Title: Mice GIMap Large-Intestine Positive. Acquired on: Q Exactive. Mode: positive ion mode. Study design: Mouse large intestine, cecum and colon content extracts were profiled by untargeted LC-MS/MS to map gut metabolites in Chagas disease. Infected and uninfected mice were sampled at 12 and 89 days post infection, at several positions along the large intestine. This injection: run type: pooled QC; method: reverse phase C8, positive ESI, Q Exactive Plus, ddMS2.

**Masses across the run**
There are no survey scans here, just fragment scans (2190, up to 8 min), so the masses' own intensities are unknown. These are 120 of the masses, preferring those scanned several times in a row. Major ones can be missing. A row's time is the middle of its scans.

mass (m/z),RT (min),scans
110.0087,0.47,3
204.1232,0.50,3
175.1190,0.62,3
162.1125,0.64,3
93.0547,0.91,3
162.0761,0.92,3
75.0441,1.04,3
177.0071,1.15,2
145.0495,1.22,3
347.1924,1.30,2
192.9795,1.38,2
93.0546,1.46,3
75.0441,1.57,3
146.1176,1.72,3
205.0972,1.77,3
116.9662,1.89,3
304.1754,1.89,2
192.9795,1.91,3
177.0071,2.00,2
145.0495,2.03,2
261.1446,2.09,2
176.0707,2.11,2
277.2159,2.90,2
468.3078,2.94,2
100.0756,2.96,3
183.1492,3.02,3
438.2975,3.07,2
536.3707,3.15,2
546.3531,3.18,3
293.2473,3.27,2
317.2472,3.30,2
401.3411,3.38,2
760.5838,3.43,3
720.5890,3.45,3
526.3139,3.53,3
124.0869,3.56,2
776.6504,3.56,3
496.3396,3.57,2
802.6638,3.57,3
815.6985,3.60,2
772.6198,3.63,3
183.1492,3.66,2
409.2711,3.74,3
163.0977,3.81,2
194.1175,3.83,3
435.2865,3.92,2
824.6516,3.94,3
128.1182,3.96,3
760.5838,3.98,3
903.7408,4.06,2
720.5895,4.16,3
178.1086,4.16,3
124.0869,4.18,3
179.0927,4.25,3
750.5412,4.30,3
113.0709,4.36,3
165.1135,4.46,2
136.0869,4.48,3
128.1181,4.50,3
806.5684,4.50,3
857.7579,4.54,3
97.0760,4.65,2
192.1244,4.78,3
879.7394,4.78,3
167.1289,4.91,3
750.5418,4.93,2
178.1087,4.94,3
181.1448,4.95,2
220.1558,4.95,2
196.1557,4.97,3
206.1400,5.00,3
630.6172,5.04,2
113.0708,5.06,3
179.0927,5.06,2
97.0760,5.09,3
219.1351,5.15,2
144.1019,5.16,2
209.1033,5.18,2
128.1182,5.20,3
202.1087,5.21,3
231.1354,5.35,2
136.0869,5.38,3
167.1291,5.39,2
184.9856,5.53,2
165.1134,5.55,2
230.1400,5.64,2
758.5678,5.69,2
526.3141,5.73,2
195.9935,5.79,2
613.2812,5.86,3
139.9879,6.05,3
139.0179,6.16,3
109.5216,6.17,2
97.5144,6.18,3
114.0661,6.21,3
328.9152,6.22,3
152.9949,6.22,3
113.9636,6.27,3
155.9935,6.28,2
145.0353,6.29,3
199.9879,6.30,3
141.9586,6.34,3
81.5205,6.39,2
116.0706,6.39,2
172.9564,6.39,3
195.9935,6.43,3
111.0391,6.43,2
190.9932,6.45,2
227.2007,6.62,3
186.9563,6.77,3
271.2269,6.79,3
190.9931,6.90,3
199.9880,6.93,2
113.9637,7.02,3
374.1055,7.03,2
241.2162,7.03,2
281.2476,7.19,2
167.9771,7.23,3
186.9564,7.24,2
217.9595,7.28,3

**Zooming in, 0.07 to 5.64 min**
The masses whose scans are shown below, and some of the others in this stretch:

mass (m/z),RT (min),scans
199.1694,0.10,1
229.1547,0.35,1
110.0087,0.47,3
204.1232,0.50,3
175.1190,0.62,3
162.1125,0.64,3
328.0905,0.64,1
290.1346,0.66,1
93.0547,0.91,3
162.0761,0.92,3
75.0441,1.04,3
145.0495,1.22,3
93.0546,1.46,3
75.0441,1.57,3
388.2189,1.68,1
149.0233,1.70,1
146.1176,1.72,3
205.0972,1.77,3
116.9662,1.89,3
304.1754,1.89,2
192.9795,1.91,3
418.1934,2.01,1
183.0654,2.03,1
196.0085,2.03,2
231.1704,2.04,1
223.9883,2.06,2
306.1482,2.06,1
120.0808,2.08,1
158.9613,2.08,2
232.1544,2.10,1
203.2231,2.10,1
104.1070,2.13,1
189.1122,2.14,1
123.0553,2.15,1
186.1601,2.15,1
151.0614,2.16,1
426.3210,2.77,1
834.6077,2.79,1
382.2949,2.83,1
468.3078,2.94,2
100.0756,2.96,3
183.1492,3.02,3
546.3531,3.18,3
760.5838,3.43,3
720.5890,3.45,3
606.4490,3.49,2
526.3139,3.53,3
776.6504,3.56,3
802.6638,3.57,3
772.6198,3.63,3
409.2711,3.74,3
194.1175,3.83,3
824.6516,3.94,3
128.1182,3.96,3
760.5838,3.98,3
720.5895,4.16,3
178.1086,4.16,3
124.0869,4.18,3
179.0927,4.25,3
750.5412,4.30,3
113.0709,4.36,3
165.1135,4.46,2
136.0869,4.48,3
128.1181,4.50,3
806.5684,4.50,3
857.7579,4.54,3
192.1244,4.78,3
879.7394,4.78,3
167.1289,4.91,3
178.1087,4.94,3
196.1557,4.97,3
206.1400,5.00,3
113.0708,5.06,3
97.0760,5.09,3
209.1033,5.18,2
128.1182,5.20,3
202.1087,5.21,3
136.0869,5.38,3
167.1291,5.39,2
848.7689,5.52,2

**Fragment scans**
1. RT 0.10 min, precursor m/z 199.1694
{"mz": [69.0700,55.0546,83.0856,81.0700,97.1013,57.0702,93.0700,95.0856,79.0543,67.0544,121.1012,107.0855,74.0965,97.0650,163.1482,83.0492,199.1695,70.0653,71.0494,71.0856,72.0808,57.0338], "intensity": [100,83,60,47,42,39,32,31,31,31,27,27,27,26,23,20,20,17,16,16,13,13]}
12-Hydroxy lauric acid, C12H24O3, [M+H-H2O]+, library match (level 2). SMILES O=C(O)CCCCCCCCCCCO Shorthand FA 12:0;O. The spectrum does not separate it from 3-hydroxylauric acid. (Organic acids and derivatives > Hydroxy acids and derivatives).
Fragment ions: 199.1695 precursor; 163.1482 C12H19+ loss of 2 H2O; 121.1012 C9H13+; 107.0855 C8H11+; 97.1013 C7H13+; 97.0650 C6H9O+; 95.0856 C7H11+; 93.0700 C7H9+; 83.0856 C6H11+; 83.0492 C5H7O+; 81.0700 C6H9+; 79.0543 C6H7+; 71.0856 C5H11+; 71.0494 C4H7O+; 69.0700 C5H9+; 67.0544 C5H7+; 57.0702 C4H9+; 57.0338 C3H5O+; 55.0546 C4H7+

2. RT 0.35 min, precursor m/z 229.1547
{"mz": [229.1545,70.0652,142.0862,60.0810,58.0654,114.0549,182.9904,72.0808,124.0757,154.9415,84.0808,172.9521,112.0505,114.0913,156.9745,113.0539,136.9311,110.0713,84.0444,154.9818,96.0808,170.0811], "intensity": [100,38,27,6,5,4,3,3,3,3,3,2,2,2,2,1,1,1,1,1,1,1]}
Composition C11H21N2O3+; not identified further. Likely class: Carboxylic acids and derivatives.
Fragment ions: 229.1545 precursor; 142.0862 C7H12NO2+ loss of C4H9NO; 124.0757 C7H10NO+; 114.0913 C6H12NO+; 114.0549 C5H8NO2+; 84.0808 C5H10N+; 72.0808 C4H10N+; 70.0652 C4H8N+; 60.0810 C3H10N+; 58.0654 C3H8N+

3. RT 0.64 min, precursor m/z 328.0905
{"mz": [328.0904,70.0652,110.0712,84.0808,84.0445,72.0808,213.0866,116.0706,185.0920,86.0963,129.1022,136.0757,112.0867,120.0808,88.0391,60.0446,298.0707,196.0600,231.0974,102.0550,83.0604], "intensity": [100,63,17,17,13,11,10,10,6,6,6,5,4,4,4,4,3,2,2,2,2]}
Likely formula C11H19N3O6 ([M+K]+, ion C11H19KN3O6+). This ion alone may not settle the call.
Fragment ions: 328.0904 precursor; 213.0866 C9H13N2O4+; 185.0920 C8H13N2O3+; 136.0757 C8H10NO+; 129.1022 C6H13N2O+; 120.0808 C8H10N+; 116.0706 C5H10NO2+; 112.0867 C5H10N3+; 110.0712 C5H8N3+; 88.0391 C3H6NO2+; 86.0963 C5H12N+; 84.0808 C5H10N+; 84.0445 C4H6NO+; 72.0808 C4H10N+; 70.0652 C4H8N+; 60.0446 C2H6NO+

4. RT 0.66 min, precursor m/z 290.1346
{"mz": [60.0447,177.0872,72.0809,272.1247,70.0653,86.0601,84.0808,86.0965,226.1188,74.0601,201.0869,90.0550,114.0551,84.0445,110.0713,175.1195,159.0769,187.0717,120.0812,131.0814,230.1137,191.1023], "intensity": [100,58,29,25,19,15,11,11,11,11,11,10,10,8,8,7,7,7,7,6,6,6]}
Elutes with scan 3, and together they fit one molecule, C11H19N3O6, as [M+K]+ there and [M+H]+ here. That would make the ion C11H20N3O6+.
Fragment ions: 272.1247 C11H18N3O5+ loss of H2O; 230.1137 C9H16N3O4+ loss of C2H4O2; 226.1188 C10H16N3O3+ loss of CH2O2 + H2O; 201.0869 C8H13N2O4+ loss of C3H7NO2; 191.1023 C7H15N2O4+ loss of C4H5NO2; 187.0717 C7H11N2O4+; 177.0872 C6H13N2O4+; 159.0769 C6H11N2O3+; 131.0814 C5H11N2O2+; 120.0812 C8H10N+; 114.0551 C5H8NO2+; 110.0713 C5H8N3+; 90.0550 C3H8NO2+; 86.0965 C5H12N+; 86.0601 C4H8NO+; 84.0808 C5H10N+; 84.0445 C4H6NO+; 74.0601 C3H8NO+; 72.0809 C4H10N+; 70.0653 C4H8N+; 60.0447 C2H6NO+
Ranked candidates for C11H19N3O6 [M+H]+: CC(=O)NC(C)C(=O)NC(CO)C(=O)NC(C)C(=O)O (in silico) 22%; not listed 78%

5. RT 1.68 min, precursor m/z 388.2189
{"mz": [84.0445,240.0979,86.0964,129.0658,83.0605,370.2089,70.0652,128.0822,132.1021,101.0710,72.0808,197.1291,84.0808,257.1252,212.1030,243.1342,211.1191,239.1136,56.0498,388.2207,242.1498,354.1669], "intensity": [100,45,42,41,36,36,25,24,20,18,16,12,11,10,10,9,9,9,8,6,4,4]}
Likely formula C16H29N5O6 ([M+H]+, ion C16H30N5O6+). Likely class: Polypeptides.
Fragment ions: 388.2207 precursor; 370.2089 C16H28N5O5+ loss of H2O; 257.1252 C10H17N4O4+; 243.1342 C11H19N2O4+; 240.0979 C10H14N3O4+; 239.1136 C10H15N4O3+; 212.1030 C9H14N3O3+; 211.1191 C9H15N4O2+; 197.1291 C10H17N2O2+; 132.1021 C6H14NO2+; 129.0658 C5H9N2O2+; 128.0822 C5H10N3O+; 101.0710 C4H9N2O+; 86.0964 C5H12N+; 84.0808 C5H10N+; 84.0445 C4H6NO+; 83.0605 C4H7N2+; 72.0808 C4H10N+; 70.0652 C4H8N+; 56.0498 C3H6N+
Ranked candidates for C16H29N5O6 [M+H]+: Gln-Gln-Leu, CC(C)CC(NC(=O)C(CCC(N)=O)NC(=O)C(N)CCC(N)=O)C(=O)O 43%; Gln-Gln-Ile, CCC(C)C(NC(=O)C(CCC(N)=O)NC(=O)C(N)CCC(N)=O)C(=O)O 10%; not listed 47%

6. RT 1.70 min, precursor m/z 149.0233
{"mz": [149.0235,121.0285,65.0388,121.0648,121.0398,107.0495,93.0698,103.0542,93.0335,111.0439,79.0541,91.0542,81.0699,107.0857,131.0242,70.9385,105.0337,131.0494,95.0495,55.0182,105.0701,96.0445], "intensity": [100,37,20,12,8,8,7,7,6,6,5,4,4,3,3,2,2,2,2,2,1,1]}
Composition C8H5O3+; not identified further.
Fragment ions: 149.0235 precursor; 121.0285 C7H5O2+ loss of CO; 105.0337 C7H5O+ loss of CO2; 93.0335 C6H5O+ loss of C2O2; 65.0388 C5H5+ loss of C3O3

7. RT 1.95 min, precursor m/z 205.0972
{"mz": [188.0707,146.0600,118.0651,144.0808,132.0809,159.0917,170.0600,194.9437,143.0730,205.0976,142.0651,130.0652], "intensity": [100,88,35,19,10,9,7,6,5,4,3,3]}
[M+H]+, C11H12N2O2, NC(Cc1c[nH]c2ccccc12)C(=O)O, Tryptophan [level 2].
Fragment ions: 205.0976 precursor; 188.0707 C11H10NO2+ loss of NH3; 170.0600 C11H8NO+ loss of H2O + NH3; 159.0917 C10H11N2+ tryptophan immonium; 146.0600 C9H8NO+ loss of C2H5NO; 144.0808 C10H10N+ loss of CH3NO2; 142.0651 C10H8N+ loss of CH5NO2; 132.0809 C9H10N+ (*Cc1c[nH]c2ccccc12); 130.0652 C9H8N+ indolylmethyl (quinolinium); 118.0651 C8H8N+ (*c1c[nH]c2ccccc12)

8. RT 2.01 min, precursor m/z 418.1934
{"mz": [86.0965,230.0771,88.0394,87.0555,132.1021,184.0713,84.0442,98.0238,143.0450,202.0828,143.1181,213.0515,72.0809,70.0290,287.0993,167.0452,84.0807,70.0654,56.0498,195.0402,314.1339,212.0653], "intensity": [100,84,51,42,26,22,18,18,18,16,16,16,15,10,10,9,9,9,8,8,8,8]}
Likely formula C16H27N5O8 ([M+H]+, ion C16H28N5O8+). Likely class: Polypeptides.
Fragment ions: 314.1339 C13H20N3O6+; 287.0993 C10H15N4O6+; 230.0771 C8H12N3O5+; 213.0515 C8H9N2O5+; 202.0828 C7H12N3O4+; 195.0402 C8H7N2O4+; 184.0713 C7H10N3O3+; 167.0452 C7H7N2O3+; 143.1181 C7H15N2O+; 143.0450 C5H7N2O3+; 132.1021 C6H14NO2+; 98.0238 C4H4NO2+; 88.0394 C3H6NO2+; 87.0555 C3H7N2O+; 86.0965 C5H12N+; 84.0807 C5H10N+; 84.0442 C4H6NO+; 72.0809 C4H10N+; 70.0654 C4H8N+; 70.0290 C3H4NO+; 56.0498 C3H6N+
Ranked candidates for C16H27N5O8 [M+H]+: CC(C)CC(NC(=O)CNC(=O)C(CC(=O)O)NC(=O)C(N)CC(N)=O)C(=O)O (in silico) 15%; CCC(C)C(NC(=O)CNC(=O)C(CC(=O)O)NC(=O)C(N)CC(N)=O)C(=O)O (in silico) 5%; not listed 80%

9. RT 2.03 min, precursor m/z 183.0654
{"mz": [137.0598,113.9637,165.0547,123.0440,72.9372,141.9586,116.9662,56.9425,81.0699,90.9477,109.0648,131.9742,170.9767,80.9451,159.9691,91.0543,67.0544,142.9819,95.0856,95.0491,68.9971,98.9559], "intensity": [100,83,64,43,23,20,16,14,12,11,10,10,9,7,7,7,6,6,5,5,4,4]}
Likely formula C9H10O4 ([M+H]+, ion C9H11O4+).
Fragment ions: 165.0547 C9H9O3+ loss of H2O; 137.0598 C8H9O2+ loss of CH2O2; 123.0440 C7H7O2+ loss of C2H4O2; 109.0648 C7H9O+ loss of C2H2O3; 95.0856 C7H11+ loss of C2O4; 95.0491 C6H7O+ loss of C3H4O3; 91.0543 C7H7+ loss of C2H4O4; 81.0699 C6H9+; 68.9971 C3HO2+; 67.0544 C5H7+
Ranked candidates for C9H10O4 [M+H]+: 3,5-Dihydroxyphenylpropionoic acid, O=C(O)CCc1cc(O)cc(O)c1 49%; Dictyofuran A, Cc1cc2c(o1)CC(O)C(O)C2=O 4%; not listed 47%

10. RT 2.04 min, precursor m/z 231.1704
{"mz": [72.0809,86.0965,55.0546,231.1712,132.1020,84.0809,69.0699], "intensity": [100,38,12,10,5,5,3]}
Likely formula C11H22N2O3 ([M+H]+, ion C11H23N2O3+). Likely class: Carboxylic acids and derivatives.
Fragment ions: 231.1712 precursor; 132.1020 C6H14NO2+ loss of C5H9NO; 86.0965 C5H12N+; 84.0809 C5H10N+; 72.0809 C4H10N+; 55.0546 C4H7+
Ranked candidates for C11H22N2O3 [M+H]+: Valylleucine, CC(C)CC(NC(=O)C(N)C(C)C)C(=O)O 8%; ValylIsoleucine, CCC(C)C(NC(=O)C(N)C(C)C)C(=O)O 5%; not listed 87%

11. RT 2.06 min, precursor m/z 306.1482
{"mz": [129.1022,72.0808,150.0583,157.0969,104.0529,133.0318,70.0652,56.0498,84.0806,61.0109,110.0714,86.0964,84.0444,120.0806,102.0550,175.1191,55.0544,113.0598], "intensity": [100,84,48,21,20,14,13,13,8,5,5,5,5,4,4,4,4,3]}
Likely formula C12H23N3O4S ([M+H]+, ion C12H24N3O4S+). Likely class: Carboxylic acids and derivatives.
Fragment ions: 157.0969 C7H13N2O2+; 150.0583 C5H12NO2S+; 133.0318 C5H9O2S+; 129.1022 C6H13N2O+; 110.0714 C5H8N3+; 104.0529 C4H10NS+; 86.0964 C5H12N+; 84.0806 C5H10N+; 84.0444 C4H6NO+; 72.0808 C4H10N+; 70.0652 C4H8N+; 61.0109 C2H5S+; 56.0498 C3H6N+
Ranked candidates for C12H23N3O4S [M+H]+: Val-Gly-Met, CSCCC(NC(=O)CNC(=O)C(N)C(C)C)C(=O)O 23%; Gly-Val-Met, CSCCC(NC(=O)C(NC(=O)CN)C(C)C)C(=O)O 10%; not listed 67%

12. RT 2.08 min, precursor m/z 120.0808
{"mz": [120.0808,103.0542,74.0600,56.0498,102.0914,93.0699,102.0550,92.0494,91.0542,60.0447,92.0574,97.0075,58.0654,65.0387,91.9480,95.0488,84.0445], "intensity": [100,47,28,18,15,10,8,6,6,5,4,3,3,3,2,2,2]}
Composition C8H10N+; not identified further.
Fragment ions: 120.0808 precursor; 103.0542 C8H7+ loss of NH3; 93.0699 C7H9+ loss of HCN; 92.0494 C6H6N+ loss of C2H4; 91.0542 C7H7+ loss of CH3N; 65.0387 C5H5+ loss of C3H5N; 56.0498 C3H6N+ loss of C5H4

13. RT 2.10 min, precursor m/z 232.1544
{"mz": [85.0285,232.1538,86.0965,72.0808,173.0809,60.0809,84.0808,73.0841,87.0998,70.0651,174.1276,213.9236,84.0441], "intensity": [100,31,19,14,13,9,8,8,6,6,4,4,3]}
Level 3: CAR 4:0 | C11H21NO4 | [M+H]+.
Fragment ions: 232.1538 precursor; 173.0809 C8H13O4+ loss of C3H9N; 86.0965 C5H12N+; 85.0285 C4H5O2+; 84.0808 C5H10N+; 72.0808 C4H10N+; 70.0651 C4H8N+; 60.0809 C3H10N+

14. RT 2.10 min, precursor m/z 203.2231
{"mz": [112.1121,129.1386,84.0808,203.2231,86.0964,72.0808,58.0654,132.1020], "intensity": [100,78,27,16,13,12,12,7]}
Putatively Spermine (C10H26N4, [M+H]+): NCCCNCCCCNCCCN. Belongs to Organic nitrogen compounds / Organonitrogen compounds.
Fragment ions: 203.2231 precursor; 129.1386 C7H17N2+ (*CCCCNCCCN); 84.0808 C5H10N+; 72.0808 C4H10N+; 58.0654 C3H8N+

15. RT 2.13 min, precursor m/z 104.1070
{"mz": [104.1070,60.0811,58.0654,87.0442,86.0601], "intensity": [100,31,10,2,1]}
[M]+ of C5H14NO; a weak lead is Choline, C[N+](C)(C)CCO or something close to it. Likely class: Organonitrogen compounds.
Fragment ions: 104.1070 precursor; 60.0811 C3H10N+ loss of C2H4O; 58.0654 C3H8N+ loss of C2H6O
Ranked candidates for C5H14NO [M]+: Choline, C[N+](C)(C)CCO 48%; not listed 52%

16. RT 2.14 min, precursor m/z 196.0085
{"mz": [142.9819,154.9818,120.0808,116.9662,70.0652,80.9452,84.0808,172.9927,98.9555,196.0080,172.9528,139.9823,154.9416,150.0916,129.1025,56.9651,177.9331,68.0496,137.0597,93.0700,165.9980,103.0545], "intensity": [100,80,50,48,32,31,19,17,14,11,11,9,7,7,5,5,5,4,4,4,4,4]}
Likely metal adduct ion.

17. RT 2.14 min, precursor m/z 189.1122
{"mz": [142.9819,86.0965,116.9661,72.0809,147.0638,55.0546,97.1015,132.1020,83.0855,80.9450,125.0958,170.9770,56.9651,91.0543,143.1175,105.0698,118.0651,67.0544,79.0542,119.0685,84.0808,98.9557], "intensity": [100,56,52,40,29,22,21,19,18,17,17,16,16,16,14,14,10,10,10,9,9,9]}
Neutral losses: CH2O2 + H2O to 125.0958. Fragments with one fitting formula: 132.1020 C6H14NO2+, 125.0958 C8H13O+, 118.0651 C8H8N+, 97.1015 C7H13+, 86.0965 C5H12N+, 84.0808 C5H10N+, 83.0855 C6H11+, 72.0809 C4H10N+, 67.0544 C5H7+, 55.0546 C4H7+. No formula scored well. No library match.

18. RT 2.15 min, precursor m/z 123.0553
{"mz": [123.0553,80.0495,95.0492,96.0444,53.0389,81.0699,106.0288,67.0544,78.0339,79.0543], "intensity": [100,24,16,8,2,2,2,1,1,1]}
[M+H]+ of C6H6N2O; a weak lead is Nicotinamide, NC(=O)c1cccnc1 or something close to it. Likely class: Pyridines and derivatives.
Fragment ions: 123.0553 precursor; 106.0288 C6H4NO+ loss of NH3; 96.0444 C5H6NO+ loss of HCN; 80.0495 C5H6N+ loss of HNCO; 78.0339 C5H4N+ loss of CH3NO; 67.0544 C5H7+ loss of CN2O; 53.0389 C4H5+ loss of C2H2N2O
Ranked candidates for C6H6N2O [M+H]+: Nicotinamide, NC(=O)c1cccnc1 41%; not listed 59%

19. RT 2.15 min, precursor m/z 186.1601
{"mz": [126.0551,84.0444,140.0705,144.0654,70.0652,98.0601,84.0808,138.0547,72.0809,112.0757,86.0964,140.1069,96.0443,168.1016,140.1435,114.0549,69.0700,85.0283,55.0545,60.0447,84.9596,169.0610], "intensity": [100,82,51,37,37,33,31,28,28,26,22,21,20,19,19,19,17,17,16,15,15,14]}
Best ion formula, uncertain: C9H20N3O+. This ion alone may not settle the call.
Fragment ions: 140.1069 C8H14NO+ loss of CH6N2; 112.0757 C6H10NO+ loss of C3H10N2; 98.0601 C5H8NO+ loss of C4H12N2; 96.0443 C5H6NO+; 86.0964 C5H12N+; 84.0808 C5H10N+; 84.0444 C4H6NO+; 72.0809 C4H10N+; 70.0652 C4H8N+; 69.0700 C5H9+; 60.0447 C2H6NO+; 55.0545 C4H7+

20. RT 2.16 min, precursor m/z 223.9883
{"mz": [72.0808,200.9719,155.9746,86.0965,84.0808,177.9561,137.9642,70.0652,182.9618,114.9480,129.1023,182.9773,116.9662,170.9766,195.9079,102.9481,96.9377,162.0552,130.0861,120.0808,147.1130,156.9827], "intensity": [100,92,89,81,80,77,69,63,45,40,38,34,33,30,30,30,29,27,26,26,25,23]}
Likely inorganic or metal-containing ion. A better scan would help confirm this.

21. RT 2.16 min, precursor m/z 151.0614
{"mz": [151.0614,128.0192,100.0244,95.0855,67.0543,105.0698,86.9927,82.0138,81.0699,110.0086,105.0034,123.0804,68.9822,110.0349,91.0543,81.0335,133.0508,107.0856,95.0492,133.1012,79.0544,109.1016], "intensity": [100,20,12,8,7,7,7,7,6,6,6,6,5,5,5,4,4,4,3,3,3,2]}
Composition C6H7N4O+; not identified further. A better scan would help confirm this.

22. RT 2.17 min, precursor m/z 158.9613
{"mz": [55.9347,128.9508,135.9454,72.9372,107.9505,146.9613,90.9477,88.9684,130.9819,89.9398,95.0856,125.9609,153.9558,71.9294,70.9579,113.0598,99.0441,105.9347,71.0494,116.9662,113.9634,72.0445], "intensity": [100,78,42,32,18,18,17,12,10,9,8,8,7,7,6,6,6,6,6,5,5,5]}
Likely inorganic or metal-containing ion.

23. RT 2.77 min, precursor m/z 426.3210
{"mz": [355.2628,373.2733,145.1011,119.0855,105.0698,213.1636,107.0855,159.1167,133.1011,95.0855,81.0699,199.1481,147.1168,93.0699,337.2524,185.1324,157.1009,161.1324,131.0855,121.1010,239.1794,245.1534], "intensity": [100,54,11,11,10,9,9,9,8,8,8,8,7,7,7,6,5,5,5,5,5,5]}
C24H40O5, seen as [M+NH4]+. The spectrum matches cholic acid, CC(CCC(=O)O)C1CCC2C3C(O)CC4CC(O)CCC4(C)C3CC(O)C12C (MSI level 2).
Fragment ions: 373.2733 C24H37O3+ loss of 2 H2O + NH3; 355.2628 C24H35O2+; 337.2524 C24H33O+; 213.1636 C16H21+; 199.1481 C15H19+; 185.1324 C14H17+; 161.1324 C12H17+; 159.1167 C12H15+; 157.1009 C12H13+; 147.1168 C11H15+; 145.1011 C11H13+; 133.1011 C10H13+; 131.0855 C10H11+; 121.1010 C9H13+; 119.0855 C9H11+; 107.0855 C8H11+; 105.0698 C8H9+; 95.0855 C7H11+; 93.0699 C7H9+; 81.0699 C6H9+

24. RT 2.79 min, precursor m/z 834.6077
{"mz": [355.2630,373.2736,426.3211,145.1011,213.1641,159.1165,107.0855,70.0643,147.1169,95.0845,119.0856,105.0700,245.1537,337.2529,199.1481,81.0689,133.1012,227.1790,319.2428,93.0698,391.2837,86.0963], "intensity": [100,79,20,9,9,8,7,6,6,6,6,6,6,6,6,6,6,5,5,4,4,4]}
Comes out with scan 23, and together they fit one molecule, C24H40O5, as [M+NH4]+ there and [2M+NH4]+ here. That would make the ion C48H84NO10+.
Fragment ions: 426.3211 C24H44NO5+; 391.2837 C24H39O4+; 373.2736 C24H37O3+; 355.2630 C24H35O2+; 337.2529 C24H33O+; 319.2428 C24H31+; 245.1537 C16H21O2+; 227.1790 C17H23+; 213.1641 C16H21+; 199.1481 C15H19+; 159.1165 C12H15+; 147.1169 C11H15+; 145.1011 C11H13+; 133.1012 C10H13+; 119.0856 C9H11+; 107.0855 C8H11+; 105.0700 C8H9+; 93.0698 C7H9+; 81.0689 C6H9+

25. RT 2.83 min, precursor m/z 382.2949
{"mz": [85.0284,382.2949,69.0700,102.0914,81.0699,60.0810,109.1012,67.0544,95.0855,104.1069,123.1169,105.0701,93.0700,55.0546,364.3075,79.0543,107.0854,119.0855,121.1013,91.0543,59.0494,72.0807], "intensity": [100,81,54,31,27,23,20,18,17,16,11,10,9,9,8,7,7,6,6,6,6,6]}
Composition C22H40NO4+; not identified further.
Fragment ions: 382.2949 precursor; 123.1169 C9H15+; 121.1013 C9H13+; 119.0855 C9H11+; 109.1012 C8H13+; 107.0854 C8H11+; 105.0701 C8H9+; 104.1069 C5H14NO+; 102.0914 C5H12NO+; 95.0855 C7H11+; 93.0700 C7H9+; 91.0543 C7H7+; 85.0284 C4H5O2+; 81.0699 C6H9+; 79.0543 C6H7+; 72.0807 C4H10N+; 69.0700 C5H9+; 67.0544 C5H7+; 60.0810 C3H10N+; 59.0494 C3H7O+; 55.0546 C4H7+

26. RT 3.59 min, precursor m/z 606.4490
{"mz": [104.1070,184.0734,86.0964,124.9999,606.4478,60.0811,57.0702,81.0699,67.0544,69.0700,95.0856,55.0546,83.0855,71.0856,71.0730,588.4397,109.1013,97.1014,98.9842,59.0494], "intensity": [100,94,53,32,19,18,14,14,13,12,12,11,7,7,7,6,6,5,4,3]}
Lipid: LPC 24:1 (C32H64NO7P, [M+H]+). Double-bond position and branching are not determined.
Fragment ions: 606.4478 precursor; 588.4397 C32H63NO6P+ loss of H2O; 184.0734 C5H15NO4P+; 124.9999 C2H6O4P+; 109.1013 C8H13+; 104.1070 C5H14NO+; 98.9842 H4O4P+; 97.1014 C7H13+; 95.0856 C7H11+; 86.0964 C5H12N+; 83.0855 C6H11+; 81.0699 C6H9+; 71.0856 C5H11+; 69.0700 C5H9+; 67.0544 C5H7+; 60.0811 C3H10N+; 57.0702 C4H9+; 55.0546 C4H7+

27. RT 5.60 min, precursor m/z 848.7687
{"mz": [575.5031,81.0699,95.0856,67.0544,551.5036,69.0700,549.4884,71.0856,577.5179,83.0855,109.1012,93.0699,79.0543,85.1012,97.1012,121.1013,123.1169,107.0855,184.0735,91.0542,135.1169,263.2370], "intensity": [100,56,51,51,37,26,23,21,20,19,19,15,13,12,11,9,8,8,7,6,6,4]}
[M+NH4]+ of TG 50:2, C53H98O6 (rule-based lipid annotation).
Fragment ions: 577.5179 C37H69O4+; 575.5031 C37H67O4+; 551.5036 C35H67O4+; 549.4884 C35H65O4+; 263.2370 C18H31O+; 135.1169 C10H15+; 123.1169 C9H15+; 121.1013 C9H13+; 109.1012 C8H13+; 107.0855 C8H11+; 97.1012 C7H13+; 95.0856 C7H11+; 93.0699 C7H9+; 91.0542 C7H7+; 85.1012 C6H13+; 83.0855 C6H11+; 81.0699 C6H9+; 79.0543 C6H7+; 71.0856 C5H11+; 69.0700 C5H9+; 67.0544 C5H7+

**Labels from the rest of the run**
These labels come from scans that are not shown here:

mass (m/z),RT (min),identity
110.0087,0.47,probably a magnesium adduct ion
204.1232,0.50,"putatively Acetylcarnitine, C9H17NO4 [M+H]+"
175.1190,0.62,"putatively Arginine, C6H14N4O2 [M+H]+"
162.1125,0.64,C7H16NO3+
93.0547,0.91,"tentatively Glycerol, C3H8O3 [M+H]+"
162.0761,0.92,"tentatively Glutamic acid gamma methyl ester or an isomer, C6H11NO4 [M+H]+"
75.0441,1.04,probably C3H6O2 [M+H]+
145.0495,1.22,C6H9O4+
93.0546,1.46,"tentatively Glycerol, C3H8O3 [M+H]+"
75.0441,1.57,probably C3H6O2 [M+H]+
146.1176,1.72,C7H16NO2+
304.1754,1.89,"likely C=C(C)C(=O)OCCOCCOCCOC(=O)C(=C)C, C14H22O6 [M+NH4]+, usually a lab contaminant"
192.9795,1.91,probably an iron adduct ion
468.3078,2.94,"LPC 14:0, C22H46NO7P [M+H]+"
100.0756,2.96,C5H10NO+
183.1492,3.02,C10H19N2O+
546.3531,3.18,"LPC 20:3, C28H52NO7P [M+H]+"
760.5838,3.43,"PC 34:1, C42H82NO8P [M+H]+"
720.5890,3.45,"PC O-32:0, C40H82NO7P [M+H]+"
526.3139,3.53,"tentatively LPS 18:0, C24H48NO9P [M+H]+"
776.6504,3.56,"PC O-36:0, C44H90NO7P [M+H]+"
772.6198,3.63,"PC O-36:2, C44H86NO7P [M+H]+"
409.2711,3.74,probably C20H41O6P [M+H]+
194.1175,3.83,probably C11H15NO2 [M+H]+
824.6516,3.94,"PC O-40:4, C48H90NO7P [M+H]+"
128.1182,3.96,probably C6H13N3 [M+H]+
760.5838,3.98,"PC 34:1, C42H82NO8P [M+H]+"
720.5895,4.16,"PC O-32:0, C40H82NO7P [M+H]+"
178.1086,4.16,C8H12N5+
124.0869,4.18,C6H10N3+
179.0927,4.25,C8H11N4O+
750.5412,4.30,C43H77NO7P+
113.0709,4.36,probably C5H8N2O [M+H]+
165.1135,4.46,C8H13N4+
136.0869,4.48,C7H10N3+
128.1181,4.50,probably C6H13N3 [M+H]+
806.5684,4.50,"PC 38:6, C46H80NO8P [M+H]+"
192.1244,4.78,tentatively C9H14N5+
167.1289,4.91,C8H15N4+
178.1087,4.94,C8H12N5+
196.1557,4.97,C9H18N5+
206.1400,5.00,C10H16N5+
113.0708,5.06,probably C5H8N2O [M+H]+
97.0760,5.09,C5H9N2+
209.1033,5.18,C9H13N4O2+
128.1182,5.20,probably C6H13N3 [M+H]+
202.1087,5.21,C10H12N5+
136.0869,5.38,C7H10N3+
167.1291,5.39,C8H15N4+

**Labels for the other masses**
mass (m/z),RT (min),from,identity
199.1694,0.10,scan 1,"putatively 12-Hydroxy lauric acid or an isomer, C12H24O3 [M+H-H2O]+"
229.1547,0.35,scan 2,C11H21N2O3+
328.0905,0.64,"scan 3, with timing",probably [M+K]+ of the molecule that gives 290.1346 (C11H19N3O6)
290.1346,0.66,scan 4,probably C11H19N3O6 [M+H]+
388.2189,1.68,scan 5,probably C16H29N5O6 [M+H]+
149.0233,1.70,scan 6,C8H5O3+
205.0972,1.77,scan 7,"putatively Tryptophan, C11H12N2O2 [M+H]+"
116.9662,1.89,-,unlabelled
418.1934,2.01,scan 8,probably C16H27N5O8 [M+H]+
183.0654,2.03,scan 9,probably C9H10O4 [M+H]+
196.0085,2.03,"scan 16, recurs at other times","probably a metal adduct ion (perhaps background, or a peak's tail)"
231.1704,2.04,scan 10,probably C11H22N2O3 [M+H]+
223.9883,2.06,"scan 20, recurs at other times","probably an inorganic or metal-containing ion (perhaps background, or a peak's tail)"
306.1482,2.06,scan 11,probably C12H23N3O4S [M+H]+
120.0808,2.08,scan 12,C8H10N+
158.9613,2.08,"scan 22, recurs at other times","probably an inorganic or metal-containing ion (perhaps background, or a peak's tail)"
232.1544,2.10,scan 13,"CAR 4:0, C11H21NO4 [M+H]+"
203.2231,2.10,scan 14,"putatively Spermine, C10H26N4 [M+H]+"
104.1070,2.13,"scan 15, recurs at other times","tentatively Choline or an isomer, C5H14NO [M]+ (perhaps background, or a peak's tail)"
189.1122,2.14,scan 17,unlabelled
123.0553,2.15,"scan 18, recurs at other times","tentatively Nicotinamide or an isomer, C6H6N2O [M+H]+ (perhaps background, or a peak's tail)"
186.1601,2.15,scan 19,tentatively C9H20N3O+
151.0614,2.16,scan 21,probably C6H7N4O+
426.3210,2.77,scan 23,"putatively cholic acid, C24H40O5 [M+NH4]+"
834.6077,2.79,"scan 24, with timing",probably [2M+NH4]+ of the molecule that gives 426.3210 (putatively cholic acid)
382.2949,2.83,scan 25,C22H40NO4+
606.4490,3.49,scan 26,"LPC 24:1, C32H64NO7P [M+H]+"
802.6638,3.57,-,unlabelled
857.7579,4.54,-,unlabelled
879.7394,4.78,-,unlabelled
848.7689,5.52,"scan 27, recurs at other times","TG 50:2, C53H98O6 [M+NH4]+ (perhaps background, or a peak's tail)"

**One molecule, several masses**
- At 0.66 min, 2 masses probably come from one molecule, C11H19N3O6: 290.1346 [M+H]+ and 328.0905 [M+K]+.
- At 2.77 min, 2 masses probably come from one molecule, putatively cholic acid (C24H40O5): 426.3210 [M+NH4]+ and 834.6077 [2M+NH4]+.